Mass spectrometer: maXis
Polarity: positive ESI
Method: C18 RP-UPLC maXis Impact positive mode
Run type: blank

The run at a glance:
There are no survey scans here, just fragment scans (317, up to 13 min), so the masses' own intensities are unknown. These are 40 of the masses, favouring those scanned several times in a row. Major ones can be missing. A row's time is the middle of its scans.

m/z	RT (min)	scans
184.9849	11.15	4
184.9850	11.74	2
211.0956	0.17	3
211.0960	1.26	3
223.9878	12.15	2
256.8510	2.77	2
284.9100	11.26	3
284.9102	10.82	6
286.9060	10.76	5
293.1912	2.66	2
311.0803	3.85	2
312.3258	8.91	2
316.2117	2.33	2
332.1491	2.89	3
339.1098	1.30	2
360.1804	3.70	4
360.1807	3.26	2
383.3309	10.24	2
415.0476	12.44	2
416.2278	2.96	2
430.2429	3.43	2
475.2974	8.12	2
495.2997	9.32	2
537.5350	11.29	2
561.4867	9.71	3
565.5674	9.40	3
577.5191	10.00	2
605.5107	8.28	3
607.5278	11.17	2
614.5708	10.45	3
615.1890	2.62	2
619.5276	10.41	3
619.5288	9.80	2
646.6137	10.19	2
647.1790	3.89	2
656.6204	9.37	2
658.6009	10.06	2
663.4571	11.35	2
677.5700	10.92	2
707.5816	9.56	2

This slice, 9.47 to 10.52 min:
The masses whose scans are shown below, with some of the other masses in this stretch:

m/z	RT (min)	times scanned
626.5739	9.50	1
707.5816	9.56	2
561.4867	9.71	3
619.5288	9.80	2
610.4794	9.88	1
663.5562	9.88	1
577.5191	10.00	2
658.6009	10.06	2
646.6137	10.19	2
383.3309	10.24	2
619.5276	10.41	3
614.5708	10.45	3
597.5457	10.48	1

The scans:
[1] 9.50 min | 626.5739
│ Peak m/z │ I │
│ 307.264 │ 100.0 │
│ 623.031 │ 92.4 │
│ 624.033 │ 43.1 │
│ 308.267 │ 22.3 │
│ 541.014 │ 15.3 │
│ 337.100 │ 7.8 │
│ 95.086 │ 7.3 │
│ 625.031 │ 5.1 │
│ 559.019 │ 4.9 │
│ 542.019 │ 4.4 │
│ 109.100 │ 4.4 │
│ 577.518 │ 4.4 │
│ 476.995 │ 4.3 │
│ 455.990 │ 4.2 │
Ion formula probably C38H76NO5+.

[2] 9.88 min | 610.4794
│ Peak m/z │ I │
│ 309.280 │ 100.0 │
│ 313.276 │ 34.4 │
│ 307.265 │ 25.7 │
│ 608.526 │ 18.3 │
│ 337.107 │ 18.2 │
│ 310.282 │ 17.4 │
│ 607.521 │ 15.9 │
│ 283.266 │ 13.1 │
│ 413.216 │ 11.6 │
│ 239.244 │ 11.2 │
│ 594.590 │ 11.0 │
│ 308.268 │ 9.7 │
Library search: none. Ranked ion formulas (unconfirmed): C32H69NO7P+, score 0.18.

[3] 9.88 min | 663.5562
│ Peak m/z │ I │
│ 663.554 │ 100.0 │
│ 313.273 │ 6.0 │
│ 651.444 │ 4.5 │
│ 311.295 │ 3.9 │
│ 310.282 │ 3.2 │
Ion formula probably C41H75O6+.
Peak formulas, by exact mass:
663.554 = precursor
313.273 = C19H37O3+
311.295 = C20H39O2+

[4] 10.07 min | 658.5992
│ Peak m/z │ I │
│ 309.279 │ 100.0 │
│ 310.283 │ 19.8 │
Ion formula probably C39H80NO6+.
Peak formulas, by exact mass:
309.279 = C20H37O2+
Ranked candidates for C39H76O6 [M+NH4]+:
CCCCCCCCC=CCCCCCCCC(=O)OCCOCCOCCOCCOCCCCCCCCCCCCC (in silico), p=15%
not listed, p=85%

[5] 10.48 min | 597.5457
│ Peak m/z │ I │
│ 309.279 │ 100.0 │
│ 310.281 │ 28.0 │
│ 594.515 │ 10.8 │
Ion formula probably C37H73O5+.
Peak formulas, by exact mass:
309.279 = C20H37O2+

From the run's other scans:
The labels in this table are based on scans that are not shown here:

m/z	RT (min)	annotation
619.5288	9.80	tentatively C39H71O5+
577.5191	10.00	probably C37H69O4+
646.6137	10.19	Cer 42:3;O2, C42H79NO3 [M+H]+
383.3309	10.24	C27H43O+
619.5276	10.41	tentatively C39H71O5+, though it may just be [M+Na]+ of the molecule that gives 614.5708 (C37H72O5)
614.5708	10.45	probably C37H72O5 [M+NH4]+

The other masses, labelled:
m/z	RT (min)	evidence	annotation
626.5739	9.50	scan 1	tentatively C38H76NO5+
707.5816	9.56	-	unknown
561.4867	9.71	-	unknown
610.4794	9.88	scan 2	unknown
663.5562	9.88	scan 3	tentatively C41H75O6+
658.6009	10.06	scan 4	tentatively C39H80NO6+
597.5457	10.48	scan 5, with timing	probably [M+H]+ of the molecule that gives 614.5708 (C37H72O5)

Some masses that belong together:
- At 10.45 min, 2 masses probably come from one molecule, C37H72O5: 614.5708 [M+NH4]+ and 597.5457 [M+H]+.